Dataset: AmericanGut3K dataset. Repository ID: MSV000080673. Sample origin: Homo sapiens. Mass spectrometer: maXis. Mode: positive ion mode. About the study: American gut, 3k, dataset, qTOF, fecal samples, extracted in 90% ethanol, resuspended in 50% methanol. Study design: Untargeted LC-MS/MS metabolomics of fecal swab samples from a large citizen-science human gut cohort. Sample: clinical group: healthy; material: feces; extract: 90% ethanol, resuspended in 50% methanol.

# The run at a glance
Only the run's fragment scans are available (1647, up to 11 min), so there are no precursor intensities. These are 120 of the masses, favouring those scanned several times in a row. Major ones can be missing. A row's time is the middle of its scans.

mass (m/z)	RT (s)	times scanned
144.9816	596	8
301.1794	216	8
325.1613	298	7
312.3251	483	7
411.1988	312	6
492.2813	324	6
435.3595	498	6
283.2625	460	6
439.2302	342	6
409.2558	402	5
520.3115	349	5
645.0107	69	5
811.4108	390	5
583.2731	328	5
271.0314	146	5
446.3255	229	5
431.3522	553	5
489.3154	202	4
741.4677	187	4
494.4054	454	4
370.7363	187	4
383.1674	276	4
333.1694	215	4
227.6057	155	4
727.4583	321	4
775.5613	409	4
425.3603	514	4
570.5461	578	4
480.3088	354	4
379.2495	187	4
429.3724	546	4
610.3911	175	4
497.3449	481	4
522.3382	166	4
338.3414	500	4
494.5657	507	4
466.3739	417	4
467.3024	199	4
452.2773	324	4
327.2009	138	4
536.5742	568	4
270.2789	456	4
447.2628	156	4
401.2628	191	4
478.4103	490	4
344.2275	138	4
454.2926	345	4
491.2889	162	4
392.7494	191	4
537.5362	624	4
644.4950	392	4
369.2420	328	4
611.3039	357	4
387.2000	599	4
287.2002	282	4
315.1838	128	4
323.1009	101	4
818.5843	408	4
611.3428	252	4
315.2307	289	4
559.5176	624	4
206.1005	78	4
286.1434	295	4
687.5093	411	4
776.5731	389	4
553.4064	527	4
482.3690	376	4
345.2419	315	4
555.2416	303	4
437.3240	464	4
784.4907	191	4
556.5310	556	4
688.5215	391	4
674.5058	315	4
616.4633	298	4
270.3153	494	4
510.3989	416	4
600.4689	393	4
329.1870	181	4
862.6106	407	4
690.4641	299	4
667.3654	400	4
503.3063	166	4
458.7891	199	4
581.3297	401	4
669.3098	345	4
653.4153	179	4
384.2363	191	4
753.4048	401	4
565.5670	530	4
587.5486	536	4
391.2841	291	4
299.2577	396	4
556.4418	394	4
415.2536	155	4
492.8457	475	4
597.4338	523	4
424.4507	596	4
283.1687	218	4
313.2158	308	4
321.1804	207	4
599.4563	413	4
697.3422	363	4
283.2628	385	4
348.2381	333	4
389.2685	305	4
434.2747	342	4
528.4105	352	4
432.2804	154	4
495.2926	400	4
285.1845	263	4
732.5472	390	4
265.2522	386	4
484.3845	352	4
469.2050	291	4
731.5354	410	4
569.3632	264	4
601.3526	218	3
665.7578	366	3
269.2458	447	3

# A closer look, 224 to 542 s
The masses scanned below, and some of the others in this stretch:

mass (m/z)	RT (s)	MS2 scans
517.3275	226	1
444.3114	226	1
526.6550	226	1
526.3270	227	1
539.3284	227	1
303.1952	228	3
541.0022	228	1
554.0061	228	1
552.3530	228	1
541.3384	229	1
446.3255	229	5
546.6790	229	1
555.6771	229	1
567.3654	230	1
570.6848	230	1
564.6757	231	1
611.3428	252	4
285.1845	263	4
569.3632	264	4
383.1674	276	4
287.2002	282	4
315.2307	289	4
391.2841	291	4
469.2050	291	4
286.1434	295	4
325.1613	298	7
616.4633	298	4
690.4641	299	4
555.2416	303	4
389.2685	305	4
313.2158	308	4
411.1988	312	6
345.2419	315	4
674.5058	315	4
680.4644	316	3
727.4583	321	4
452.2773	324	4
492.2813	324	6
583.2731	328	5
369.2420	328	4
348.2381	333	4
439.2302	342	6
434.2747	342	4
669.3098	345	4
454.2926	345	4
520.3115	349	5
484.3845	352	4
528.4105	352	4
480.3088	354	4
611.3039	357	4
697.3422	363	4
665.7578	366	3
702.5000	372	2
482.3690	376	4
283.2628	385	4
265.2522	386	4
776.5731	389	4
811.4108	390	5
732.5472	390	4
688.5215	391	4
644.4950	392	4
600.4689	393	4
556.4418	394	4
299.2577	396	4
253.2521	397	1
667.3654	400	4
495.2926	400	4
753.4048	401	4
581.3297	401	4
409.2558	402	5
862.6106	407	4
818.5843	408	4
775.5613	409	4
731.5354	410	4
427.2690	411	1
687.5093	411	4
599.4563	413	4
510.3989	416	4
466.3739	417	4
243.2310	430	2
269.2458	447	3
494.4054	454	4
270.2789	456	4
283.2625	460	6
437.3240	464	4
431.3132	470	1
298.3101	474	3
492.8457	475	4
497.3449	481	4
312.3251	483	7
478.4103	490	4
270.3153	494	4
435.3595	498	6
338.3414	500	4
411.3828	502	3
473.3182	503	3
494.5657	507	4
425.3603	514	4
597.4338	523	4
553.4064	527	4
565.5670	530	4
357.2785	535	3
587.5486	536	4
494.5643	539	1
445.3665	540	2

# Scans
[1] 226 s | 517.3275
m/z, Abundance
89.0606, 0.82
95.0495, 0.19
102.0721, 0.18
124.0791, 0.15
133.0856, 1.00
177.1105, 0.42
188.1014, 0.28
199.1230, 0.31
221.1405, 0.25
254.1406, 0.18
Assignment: Tentative composition C27H50O7P+. This scan alone may not settle the call.

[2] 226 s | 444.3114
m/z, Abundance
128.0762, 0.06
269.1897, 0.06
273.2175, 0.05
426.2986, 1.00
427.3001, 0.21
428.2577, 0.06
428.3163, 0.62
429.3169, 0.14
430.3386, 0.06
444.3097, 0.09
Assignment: Likely formula C27H41NO4 ([M+H]+, ion C27H42NO4+). This scan alone may not settle the call. Estimated probability 0.87.
Fragment ions:
- 444.3097: C27H42NO4+ (precursor)
- 426.2986: C27H40NO3+
- 269.1897: C19H25O+

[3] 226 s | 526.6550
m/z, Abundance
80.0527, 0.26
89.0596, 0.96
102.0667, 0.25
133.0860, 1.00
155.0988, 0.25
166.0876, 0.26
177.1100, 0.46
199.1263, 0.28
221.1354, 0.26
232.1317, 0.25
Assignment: Low-mass fragments fit 133.0860 C6H13O3+, 89.0596 C4H9O2+. Commonly read as 133.0860 (polyethylene glycol unit), 89.0596 (polyethylene glycol unit), though other structures fit. Formula: undetermined. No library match.

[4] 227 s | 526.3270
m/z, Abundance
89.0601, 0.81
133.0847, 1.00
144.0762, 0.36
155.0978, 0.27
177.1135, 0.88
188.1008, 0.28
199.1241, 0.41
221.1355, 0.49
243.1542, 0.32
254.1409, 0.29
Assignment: Low-mass fragments fit 144.0762 C5H10N3O2+, 89.0601 C4H9O2+. Commonly read as 89.0601 (polyethylene glycol unit), though other structures fit. Formula: undetermined. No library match.

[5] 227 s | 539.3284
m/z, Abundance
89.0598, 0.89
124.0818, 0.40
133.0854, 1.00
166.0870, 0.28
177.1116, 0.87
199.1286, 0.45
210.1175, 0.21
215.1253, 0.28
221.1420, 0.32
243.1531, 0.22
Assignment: Low-mass fragments fit 166.0870 C9H12NO2+, 89.0598 C4H9O2+. Commonly read as 89.0598 (polyethylene glycol unit), though other structures fit. Formula: undetermined. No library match.

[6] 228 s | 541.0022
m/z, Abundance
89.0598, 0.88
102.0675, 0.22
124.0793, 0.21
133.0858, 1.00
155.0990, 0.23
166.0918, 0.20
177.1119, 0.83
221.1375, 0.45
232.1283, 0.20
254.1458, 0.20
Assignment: Low-mass fragments fit 89.0598 C4H9O2+. Commonly read as 89.0598 (polyethylene glycol unit), though other structures fit. Formula: undetermined. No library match.

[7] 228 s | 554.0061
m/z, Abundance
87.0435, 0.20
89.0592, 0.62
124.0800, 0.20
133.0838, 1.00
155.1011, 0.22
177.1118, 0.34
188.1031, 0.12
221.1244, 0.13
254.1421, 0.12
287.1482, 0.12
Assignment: Low-mass fragments fit 89.0592 C4H9O2+, 87.0435 C4H7O2+. Commonly read as 89.0592 (polyethylene glycol unit), though other structures fit. Formula: undetermined. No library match.

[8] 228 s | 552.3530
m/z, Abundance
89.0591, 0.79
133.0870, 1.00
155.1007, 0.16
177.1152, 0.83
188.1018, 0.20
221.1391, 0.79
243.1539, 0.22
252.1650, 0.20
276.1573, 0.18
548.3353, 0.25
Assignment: Low-mass fragments fit 89.0591 C4H9O2+. Commonly read as 89.0591 (polyethylene glycol unit), though other structures fit. Formula: undetermined. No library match.

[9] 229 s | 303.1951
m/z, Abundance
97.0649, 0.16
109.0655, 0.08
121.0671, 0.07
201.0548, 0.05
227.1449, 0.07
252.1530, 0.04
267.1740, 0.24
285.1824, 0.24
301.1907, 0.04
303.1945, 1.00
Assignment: Ion formula C19H27O3+; adduct and structure open.

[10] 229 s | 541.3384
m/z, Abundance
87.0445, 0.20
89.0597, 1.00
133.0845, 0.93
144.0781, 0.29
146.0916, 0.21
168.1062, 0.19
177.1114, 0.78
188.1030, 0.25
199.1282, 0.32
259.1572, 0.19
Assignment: Low-mass fragments fit 146.0916 C5H12N3O2+, 89.0597 C4H9O2+, 87.0445 C4H7O2+. Commonly read as 89.0597 (polyethylene glycol unit), though other structures fit. Formula: undetermined. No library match.

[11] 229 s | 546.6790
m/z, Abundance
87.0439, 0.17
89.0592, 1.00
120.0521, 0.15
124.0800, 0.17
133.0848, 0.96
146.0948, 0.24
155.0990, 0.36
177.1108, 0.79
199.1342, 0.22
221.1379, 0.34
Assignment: Low-mass fragments fit 89.0592 C4H9O2+, 87.0439 C4H7O2+. Commonly read as 89.0592 (polyethylene glycol unit), though other structures fit. Formula: undetermined. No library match.

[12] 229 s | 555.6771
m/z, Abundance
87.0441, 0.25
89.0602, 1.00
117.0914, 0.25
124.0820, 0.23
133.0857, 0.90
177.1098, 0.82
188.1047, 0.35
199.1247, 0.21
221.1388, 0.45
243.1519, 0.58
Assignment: Low-mass fragments fit 117.0914 C6H13O2+, 89.0602 C4H9O2+, 87.0441 C4H7O2+. Commonly read as 89.0602 (polyethylene glycol unit), though other structures fit. Formula: undetermined. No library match.

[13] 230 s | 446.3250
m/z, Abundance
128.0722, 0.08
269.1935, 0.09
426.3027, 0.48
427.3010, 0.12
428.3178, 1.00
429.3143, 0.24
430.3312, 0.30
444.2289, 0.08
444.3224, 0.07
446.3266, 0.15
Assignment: Ion formula C27H44NO4+; adduct and structure open. This scan alone may not settle the call.

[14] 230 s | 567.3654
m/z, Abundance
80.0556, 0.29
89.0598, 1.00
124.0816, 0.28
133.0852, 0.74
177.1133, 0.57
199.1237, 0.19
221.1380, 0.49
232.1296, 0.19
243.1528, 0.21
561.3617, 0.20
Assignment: Tentative composition C28H56O9P+.

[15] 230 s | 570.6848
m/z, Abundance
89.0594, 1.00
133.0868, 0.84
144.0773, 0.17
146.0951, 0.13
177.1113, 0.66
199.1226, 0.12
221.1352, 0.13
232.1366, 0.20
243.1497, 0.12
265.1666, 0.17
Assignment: Low-mass fragments fit 89.0594 C4H9O2+. Commonly read as 89.0594 (polyethylene glycol unit), though other structures fit. Formula: undetermined. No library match.

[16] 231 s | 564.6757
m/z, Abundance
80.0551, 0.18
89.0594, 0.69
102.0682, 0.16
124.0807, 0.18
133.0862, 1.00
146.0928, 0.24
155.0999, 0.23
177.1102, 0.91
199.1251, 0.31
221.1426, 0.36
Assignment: Low-mass fragments fit 133.0862 C6H13O3+, 89.0594 C4H9O2+. Commonly read as 133.0862 (polyethylene glycol unit), 89.0594 (polyethylene glycol unit), though other structures fit. Formula: undetermined. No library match.

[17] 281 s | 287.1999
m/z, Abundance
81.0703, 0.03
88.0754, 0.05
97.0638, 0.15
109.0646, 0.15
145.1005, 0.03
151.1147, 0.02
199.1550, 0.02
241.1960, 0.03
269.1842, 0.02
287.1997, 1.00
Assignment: Ion formula C19H27O2+; adduct and structure open. Estimated probability 1.00. Likely class: Steroids and steroid derivatives.
Fragment ions:
- 287.1997: C19H27O2+ (precursor)
- 241.1960: C18H25+
- 145.1005: C11H13+
- 109.0646: C7H9O+
- 97.0638: C6H9O+
- 81.0703: C6H9+
Candidates for C19H26O2 [M+H]+, with the chance of each:
- 4-Androstene-3,17-dione, CC12CCC3C(CCC4=CC(=O)CCC43C)C1CCC2=O 0.26
- CC1C(=O)CCC2C1CC1C2CCC2=CC(=O)CCC21C 0.09
- CC12CCC3C(CCC4=CC(=O)CCC43C)C1=CCC2O 0.06
- CC12CCC(=O)C=C1CCC1C2CCC2(C)C1CC1OC12 0.03
- none of these 0.56

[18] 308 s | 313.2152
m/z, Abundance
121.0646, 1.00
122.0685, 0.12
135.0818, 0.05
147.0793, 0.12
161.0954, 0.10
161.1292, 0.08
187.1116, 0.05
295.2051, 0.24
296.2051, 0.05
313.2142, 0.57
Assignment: Likely formula C21H28O2 ([M+H]+, ion C21H29O2+). Estimated probability 0.90.
Fragment ions:
- 313.2142: C21H29O2+ (precursor)
- 295.2051: C21H27O+
- 187.1116: C13H15O+
- 161.0954: C11H13O+
- 147.0793: C10H11O+
- 121.0646: C8H9O+
Candidates for C21H28O2 [M+H]+, with the chance of each:
- Delta(1)-progesterone, CC(=O)C1CCC2C3CCC4=CC(=O)C=CC4(C)C3CCC12C 0.48
- CCCC12CCC3C(CCC4=CC(=O)C=CC43C)C1CCC2=O 0.05
- 18-hydroxypregna-1,4,20-trien-3-one, C=CC1CCC2C3CCC4=CC(=O)C=CC4(C)C3CCC12CO 0.05
- none of these 0.42

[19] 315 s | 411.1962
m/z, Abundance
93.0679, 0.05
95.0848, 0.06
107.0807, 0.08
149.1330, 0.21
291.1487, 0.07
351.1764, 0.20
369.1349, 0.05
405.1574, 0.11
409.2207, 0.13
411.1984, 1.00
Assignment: Tentative composition C19H32NaO8+. This scan alone may not settle the call.

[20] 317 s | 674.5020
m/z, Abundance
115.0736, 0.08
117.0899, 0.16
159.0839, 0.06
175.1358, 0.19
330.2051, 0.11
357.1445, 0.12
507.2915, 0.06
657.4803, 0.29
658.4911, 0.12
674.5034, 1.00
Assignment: Ion formula C33H72NO12+; adduct and structure open. This scan alone may not settle the call.

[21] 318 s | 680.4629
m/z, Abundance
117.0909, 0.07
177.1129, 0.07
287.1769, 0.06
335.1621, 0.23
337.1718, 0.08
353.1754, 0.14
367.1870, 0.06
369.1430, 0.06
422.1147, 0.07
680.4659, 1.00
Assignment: Formula: undetermined. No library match.

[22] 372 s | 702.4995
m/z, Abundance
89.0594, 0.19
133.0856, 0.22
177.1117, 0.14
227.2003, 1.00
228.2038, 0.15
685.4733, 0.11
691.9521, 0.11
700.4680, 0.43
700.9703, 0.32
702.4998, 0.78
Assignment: Likely formula C34H68O13 ([M+NH4]+, ion C34H72NO13+). Estimated probability 0.93.
Fragment ions:
- 702.4998: C34H72NO13+ (precursor)
- 685.4733: C34H69O13+
- 227.2003: C14H27O2+
- 177.1117: C8H17O4+
- 133.0856: C6H13O3+
- 89.0594: C4H9O2+
Candidates for C34H68O13 [M+NH4]+, with the chance of each:
- CCCCCCCCCCCC(=O)OCCOCCOCCOCCOCCOCCOCCOCCOCCOCCOCCO 0.44
- none of these 0.56

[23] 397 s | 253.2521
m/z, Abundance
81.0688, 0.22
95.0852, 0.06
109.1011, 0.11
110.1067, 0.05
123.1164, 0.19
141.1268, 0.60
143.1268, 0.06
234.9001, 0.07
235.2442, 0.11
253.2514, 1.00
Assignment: Ion formula C17H33O+; adduct and structure open. Estimated probability 1.00.
Fragment ions:
- 253.2514: C17H33O+ (precursor)
- 141.1268: C9H17O+
- 123.1164: C9H15+
- 109.1011: C8H13+
- 95.0852: C7H11+
- 81.0688: C6H9+

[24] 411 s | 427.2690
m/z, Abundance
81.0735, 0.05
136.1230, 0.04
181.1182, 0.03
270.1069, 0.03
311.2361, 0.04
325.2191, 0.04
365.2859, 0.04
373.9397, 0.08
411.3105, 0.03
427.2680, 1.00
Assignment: Formula: undetermined. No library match.

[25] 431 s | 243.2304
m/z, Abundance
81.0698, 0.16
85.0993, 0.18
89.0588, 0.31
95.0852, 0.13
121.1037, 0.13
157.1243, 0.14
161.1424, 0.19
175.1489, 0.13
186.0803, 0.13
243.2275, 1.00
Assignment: Ion formula C15H31O2+; adduct and structure open. This scan alone may not settle the call.

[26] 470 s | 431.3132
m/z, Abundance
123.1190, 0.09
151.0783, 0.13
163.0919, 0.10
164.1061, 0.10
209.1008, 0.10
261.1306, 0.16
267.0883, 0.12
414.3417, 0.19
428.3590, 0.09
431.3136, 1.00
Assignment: Tentative composition C25H44NaO4+. This ion alone may not settle the call.

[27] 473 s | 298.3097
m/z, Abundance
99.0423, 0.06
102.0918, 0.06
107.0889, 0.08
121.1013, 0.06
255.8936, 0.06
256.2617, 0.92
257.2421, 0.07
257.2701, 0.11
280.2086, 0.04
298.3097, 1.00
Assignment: Likely formula C19H39NO ([M+H]+, ion C19H40NO+). Estimated probability 0.92.
Fragment ions:
- 298.3097: C19H40NO+ (precursor)
- 256.2617: C16H34NO+
- 121.1013: C9H13+
- 102.0918: C5H12NO+
Candidates for C19H39NO [M+H]+, with the chance of each:
- Hexadecanoic acid propylamide, CCCCCCCCCCCCCCCC(=O)NCCC 0.27
- none of these 0.73

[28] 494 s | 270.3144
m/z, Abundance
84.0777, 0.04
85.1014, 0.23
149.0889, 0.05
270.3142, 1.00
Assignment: Ion formula C18H40N+; adduct and structure open. Estimated probability 1.00. Likely class: Organonitrogen compounds.
Fragment ions:
- 270.3142: C18H40N+ (precursor)
- 85.1014: C6H13+

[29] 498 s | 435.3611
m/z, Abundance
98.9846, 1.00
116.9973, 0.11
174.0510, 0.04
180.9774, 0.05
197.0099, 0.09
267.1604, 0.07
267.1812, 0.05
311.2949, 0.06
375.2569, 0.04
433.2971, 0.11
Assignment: [M+H]+ of C24H51O4P; best candidate, uncertain: Tris(2-ethylhexyl)phosphate, CCCCC(CC)COP(=O)(OCC(CC)CCCC)OCC(CC)CCCC. Estimated probability 0.63. Likely class: Organic phosphoric acids and derivatives.
Fragment ions:
- 98.9846: H4O4P+
Candidates for C24H51O4P [M+H]+, with the chance of each:
- Tris(2-ethylhexyl)phosphate, CCCCC(CC)COP(=O)(OCC(CC)CCCC)OCC(CC)CCCC 0.63
- dodecyl dihexyl phosphate, CCCCCCCCCCCCOP(=O)(OCCCCCC)OCCCCCC 0.08
- trioctyl phosphate, CCCCCCCCOP(=O)(OCCCCCCCC)OCCCCCCCC 0.06
- didodecyl hydrogen phosphate, CCCCCCCCCCCCOP(=O)(O)OCCCCCCCCCCCC 0.03
- none of these 0.20

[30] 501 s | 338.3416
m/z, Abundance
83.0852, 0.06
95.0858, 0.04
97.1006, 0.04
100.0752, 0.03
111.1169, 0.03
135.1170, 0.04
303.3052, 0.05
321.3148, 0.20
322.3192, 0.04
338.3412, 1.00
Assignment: [M+H]+ of FA 22:1 amide, C22H43NO; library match, given at the level the spectrum supports. Compound class: fatty acid amide.
Fragment ions:
- 338.3412: C22H44NO+ (precursor)
- 321.3148: C22H41O+
- 303.3052: C22H39+
- 135.1170: C10H15+
- 111.1169: C8H15+
- 100.0752: C5H10NO+
- 97.1006: C7H13+
- 95.0858: C7H11+
- 83.0852: C6H11+

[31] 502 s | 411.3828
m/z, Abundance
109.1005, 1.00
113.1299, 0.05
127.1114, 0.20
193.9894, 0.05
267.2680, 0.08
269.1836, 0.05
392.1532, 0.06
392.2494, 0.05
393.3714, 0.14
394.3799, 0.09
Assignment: Ion formula C26H51O3+; adduct and structure open. Estimated probability 1.00. Likely class: Fatty Acyls.
Fragment ions:
- 393.3714: C26H49O2+
- 267.2680: C18H35O+
- 127.1114: C8H15O+
- 109.1005: C8H13+

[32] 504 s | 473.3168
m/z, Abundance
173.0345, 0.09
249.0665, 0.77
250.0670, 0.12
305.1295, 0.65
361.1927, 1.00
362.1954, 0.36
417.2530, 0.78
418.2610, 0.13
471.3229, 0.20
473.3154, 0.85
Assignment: Comes out with scan 29, and the two masses fit one molecule, C24H51O4P, as [M+H]+ there and [M+K]+ here. Without that clue: Likely formula C29H45O3P ([M+H]+, ion C29H46O3P+). Estimated probability 0.91. Likely class: Benzene and substituted derivatives.
Fragment ions:
- 473.3154: C29H46O3P+ (precursor)
- 418.2610: C25H39O3P+•
- 417.2530: C25H38O3P+
- 361.1927: C21H30O3P+
- 305.1295: C17H22O3P+
- 249.0665: C13H14O3P+
Candidates for C29H45O3P [M+H]+, with the chance of each:
- CC(C)(C)c1ccc(OP(C)(=O)Oc2ccc(C(C)(C)C)cc2C(C)(C)C)c(C(C)(C)C)c1 0.25
- bis(2,4-ditert-butylphenyl) methyl phosphite, COP(Oc1ccc(C(C)(C)C)cc1C(C)(C)C)Oc1ccc(C(C)(C)C)cc1C(C)(C)C 0.14
- Cc1cc(C(C)(C)C)c(OP(O)Oc2ccc(C(C)(C)C)cc2C(C)(C)C)c(C(C)(C)C)c1 0.11
- none of these 0.50

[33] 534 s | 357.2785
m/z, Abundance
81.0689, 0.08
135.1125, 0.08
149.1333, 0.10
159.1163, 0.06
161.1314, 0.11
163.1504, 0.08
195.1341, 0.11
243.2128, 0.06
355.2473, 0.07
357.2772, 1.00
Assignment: Ion formula C24H37O2+; adduct and structure open.

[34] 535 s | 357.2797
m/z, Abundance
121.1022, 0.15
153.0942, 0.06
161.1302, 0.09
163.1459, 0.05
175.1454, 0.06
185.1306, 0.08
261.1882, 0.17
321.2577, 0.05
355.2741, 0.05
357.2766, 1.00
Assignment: Tentative composition C24H37O2+.

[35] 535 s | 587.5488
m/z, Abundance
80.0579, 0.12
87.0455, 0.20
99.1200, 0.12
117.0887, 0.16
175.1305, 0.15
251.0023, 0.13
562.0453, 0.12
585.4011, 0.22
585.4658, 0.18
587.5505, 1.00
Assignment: Tentative composition C36H72N2NaO2+. This ion alone may not settle the call.

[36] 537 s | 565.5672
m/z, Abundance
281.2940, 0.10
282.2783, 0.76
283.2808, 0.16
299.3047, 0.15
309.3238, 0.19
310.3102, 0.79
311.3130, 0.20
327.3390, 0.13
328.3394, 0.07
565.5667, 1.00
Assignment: Likely N-[2-(hexadecanoylamino)ethyl]octadecanamide, CCCCCCCCCCCCCCCCCC(=O)NCCNC(=O)CCCCCCCCCCCCCCC or a close isomer (C36H72N2O2, [M+H]+). Estimated probability 0.74. Likely class: Fatty Acyls. This scan alone may not settle the call.
Fragment ions:
- 565.5667: C36H73N2O2+ (precursor)
- 310.3102: C20H40NO+
- 299.3047: C18H39N2O+
- 282.2783: C18H36NO+
- 281.2940: C18H37N2+

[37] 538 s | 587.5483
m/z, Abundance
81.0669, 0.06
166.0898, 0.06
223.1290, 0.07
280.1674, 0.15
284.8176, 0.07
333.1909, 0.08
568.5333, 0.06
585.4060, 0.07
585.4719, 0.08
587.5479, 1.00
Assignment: Tentative composition C36H72N2NaO2+. This ion alone may not settle the call.

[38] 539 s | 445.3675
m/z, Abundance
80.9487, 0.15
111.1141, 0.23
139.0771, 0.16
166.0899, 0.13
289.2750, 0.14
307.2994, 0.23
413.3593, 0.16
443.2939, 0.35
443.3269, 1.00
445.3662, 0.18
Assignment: Tentative composition C29H49O3+.

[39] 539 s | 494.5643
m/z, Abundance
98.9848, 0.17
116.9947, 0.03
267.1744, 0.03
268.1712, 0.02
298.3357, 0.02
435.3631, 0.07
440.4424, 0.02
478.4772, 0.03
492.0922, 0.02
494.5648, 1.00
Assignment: Tentative composition C34H72N+. This scan alone may not settle the call.

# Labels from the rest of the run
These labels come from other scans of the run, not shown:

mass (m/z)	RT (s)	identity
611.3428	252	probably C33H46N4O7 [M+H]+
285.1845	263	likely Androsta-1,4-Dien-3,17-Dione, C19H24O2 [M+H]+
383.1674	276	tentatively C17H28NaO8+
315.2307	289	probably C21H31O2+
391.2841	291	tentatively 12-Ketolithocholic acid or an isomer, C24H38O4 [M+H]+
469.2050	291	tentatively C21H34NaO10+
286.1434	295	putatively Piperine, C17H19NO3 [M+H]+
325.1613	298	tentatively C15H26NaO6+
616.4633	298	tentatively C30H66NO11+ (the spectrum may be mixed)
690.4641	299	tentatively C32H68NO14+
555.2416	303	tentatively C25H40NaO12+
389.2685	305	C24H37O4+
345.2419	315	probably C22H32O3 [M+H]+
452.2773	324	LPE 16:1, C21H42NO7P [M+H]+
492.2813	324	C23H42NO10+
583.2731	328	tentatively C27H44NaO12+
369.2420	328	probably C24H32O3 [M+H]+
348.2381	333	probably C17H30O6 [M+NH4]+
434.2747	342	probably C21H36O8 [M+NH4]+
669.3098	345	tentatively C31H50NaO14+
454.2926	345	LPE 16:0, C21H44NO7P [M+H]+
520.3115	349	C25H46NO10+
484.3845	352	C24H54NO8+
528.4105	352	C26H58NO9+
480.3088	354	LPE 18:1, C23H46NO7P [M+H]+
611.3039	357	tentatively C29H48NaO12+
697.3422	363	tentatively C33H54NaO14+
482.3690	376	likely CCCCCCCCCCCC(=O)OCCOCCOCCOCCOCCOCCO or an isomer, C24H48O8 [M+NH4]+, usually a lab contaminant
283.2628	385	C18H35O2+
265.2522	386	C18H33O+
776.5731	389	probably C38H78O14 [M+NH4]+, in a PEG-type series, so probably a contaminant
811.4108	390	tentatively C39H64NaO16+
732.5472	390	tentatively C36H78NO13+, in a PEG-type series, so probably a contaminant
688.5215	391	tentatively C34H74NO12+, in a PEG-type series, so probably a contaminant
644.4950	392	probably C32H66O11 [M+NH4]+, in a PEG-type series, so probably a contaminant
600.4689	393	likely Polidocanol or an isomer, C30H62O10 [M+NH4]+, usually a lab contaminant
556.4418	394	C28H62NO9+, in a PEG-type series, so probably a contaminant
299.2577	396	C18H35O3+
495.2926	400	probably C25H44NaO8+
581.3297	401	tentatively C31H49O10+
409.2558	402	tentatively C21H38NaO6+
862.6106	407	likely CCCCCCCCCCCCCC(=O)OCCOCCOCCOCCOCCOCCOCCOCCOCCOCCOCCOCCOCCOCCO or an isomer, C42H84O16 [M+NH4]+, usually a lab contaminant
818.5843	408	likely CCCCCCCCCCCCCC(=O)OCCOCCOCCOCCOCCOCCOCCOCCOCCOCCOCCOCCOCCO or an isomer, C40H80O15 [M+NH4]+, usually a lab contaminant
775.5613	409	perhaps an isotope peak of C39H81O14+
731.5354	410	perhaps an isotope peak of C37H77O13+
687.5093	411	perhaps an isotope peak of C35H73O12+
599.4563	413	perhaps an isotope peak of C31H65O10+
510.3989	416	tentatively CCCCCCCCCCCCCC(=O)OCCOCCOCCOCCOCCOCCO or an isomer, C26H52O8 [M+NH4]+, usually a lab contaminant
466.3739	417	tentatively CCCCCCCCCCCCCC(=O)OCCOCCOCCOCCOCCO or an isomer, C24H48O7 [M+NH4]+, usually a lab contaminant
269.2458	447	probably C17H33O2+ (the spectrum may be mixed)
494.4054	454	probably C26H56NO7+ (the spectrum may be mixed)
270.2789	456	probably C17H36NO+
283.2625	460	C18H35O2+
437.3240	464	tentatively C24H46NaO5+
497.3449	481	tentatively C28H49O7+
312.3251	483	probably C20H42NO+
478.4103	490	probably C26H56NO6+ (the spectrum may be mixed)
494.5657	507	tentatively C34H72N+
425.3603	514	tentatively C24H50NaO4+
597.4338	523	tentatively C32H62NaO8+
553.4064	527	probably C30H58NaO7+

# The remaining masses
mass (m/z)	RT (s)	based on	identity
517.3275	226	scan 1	tentatively C27H50O7P+
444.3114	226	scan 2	probably C27H41NO4 [M+H]+
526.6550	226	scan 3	unlabelled
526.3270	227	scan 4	unlabelled
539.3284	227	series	likely an ethoxylated polymer, in a series 44.026 Da apart in neutral mass
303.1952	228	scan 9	probably C19H27O3+
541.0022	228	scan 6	unlabelled
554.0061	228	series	likely an ethoxylated polymer, in a series 44.026 Da apart in neutral mass
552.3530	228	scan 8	unlabelled
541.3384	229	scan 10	unlabelled
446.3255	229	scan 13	probably C27H44NO4+
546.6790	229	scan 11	unlabelled
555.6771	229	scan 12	unlabelled
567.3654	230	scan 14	tentatively C28H56O9P+
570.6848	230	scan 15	unlabelled
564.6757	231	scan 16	unlabelled
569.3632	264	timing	probably [2M+H]+ of the molecule that gives 285.1845 (likely Androsta-1,4-Dien-3,17-Dione)
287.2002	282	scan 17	C19H27O2+
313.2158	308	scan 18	probably C21H28O2 [M+H]+
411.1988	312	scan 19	tentatively C19H32NaO8+
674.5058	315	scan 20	probably C33H72NO12+
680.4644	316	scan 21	unlabelled
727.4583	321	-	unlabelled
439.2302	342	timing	probably [M+Na]+ of the molecule that gives 434.2747 (C21H36O8)
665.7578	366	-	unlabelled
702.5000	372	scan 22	probably C34H68O13 [M+NH4]+
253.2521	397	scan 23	C17H33O+
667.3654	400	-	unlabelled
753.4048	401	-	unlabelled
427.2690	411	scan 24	unlabelled
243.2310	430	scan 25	probably C15H31O2+
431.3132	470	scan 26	tentatively C25H44NaO4+
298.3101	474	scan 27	probably C19H39NO [M+H]+
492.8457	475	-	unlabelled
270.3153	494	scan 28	C18H40N+
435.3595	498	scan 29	tentatively Tris(2-ethylhexyl)phosphate, C24H51O4P [M+H]+, usually a lab contaminant
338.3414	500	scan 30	putatively FA 22:1 amide, C22H43NO [M+H]+, usually a lab contaminant
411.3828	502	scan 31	C26H51O3+
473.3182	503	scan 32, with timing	probably C29H45O3P [M+H]+, though it may just be [M+K]+ of the molecule that gives 435.3595 (tentatively Tris(2-ethylhexyl)phosphate), usually a lab contaminant
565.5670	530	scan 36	likely N-[2-(hexadecanoylamino)ethyl]octadecanamide or an isomer, C36H72N2O2 [M+H]+, usually a lab contaminant
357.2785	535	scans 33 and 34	probably C24H37O2+
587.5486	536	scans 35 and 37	tentatively C36H72N2NaO2+
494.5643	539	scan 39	tentatively C34H72N+
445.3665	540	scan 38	tentatively C29H49O3+

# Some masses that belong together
- At 263 s, 2 masses probably come from one molecule, likely Androsta-1,4-Dien-3,17-Dione (C19H24O2): 285.1845 [M+H]+ and 569.3632 [2M+H]+.
- At 342 s, 2 masses probably come from one molecule, C21H36O8: 434.2747 [M+NH4]+ and 439.2302 [M+Na]+.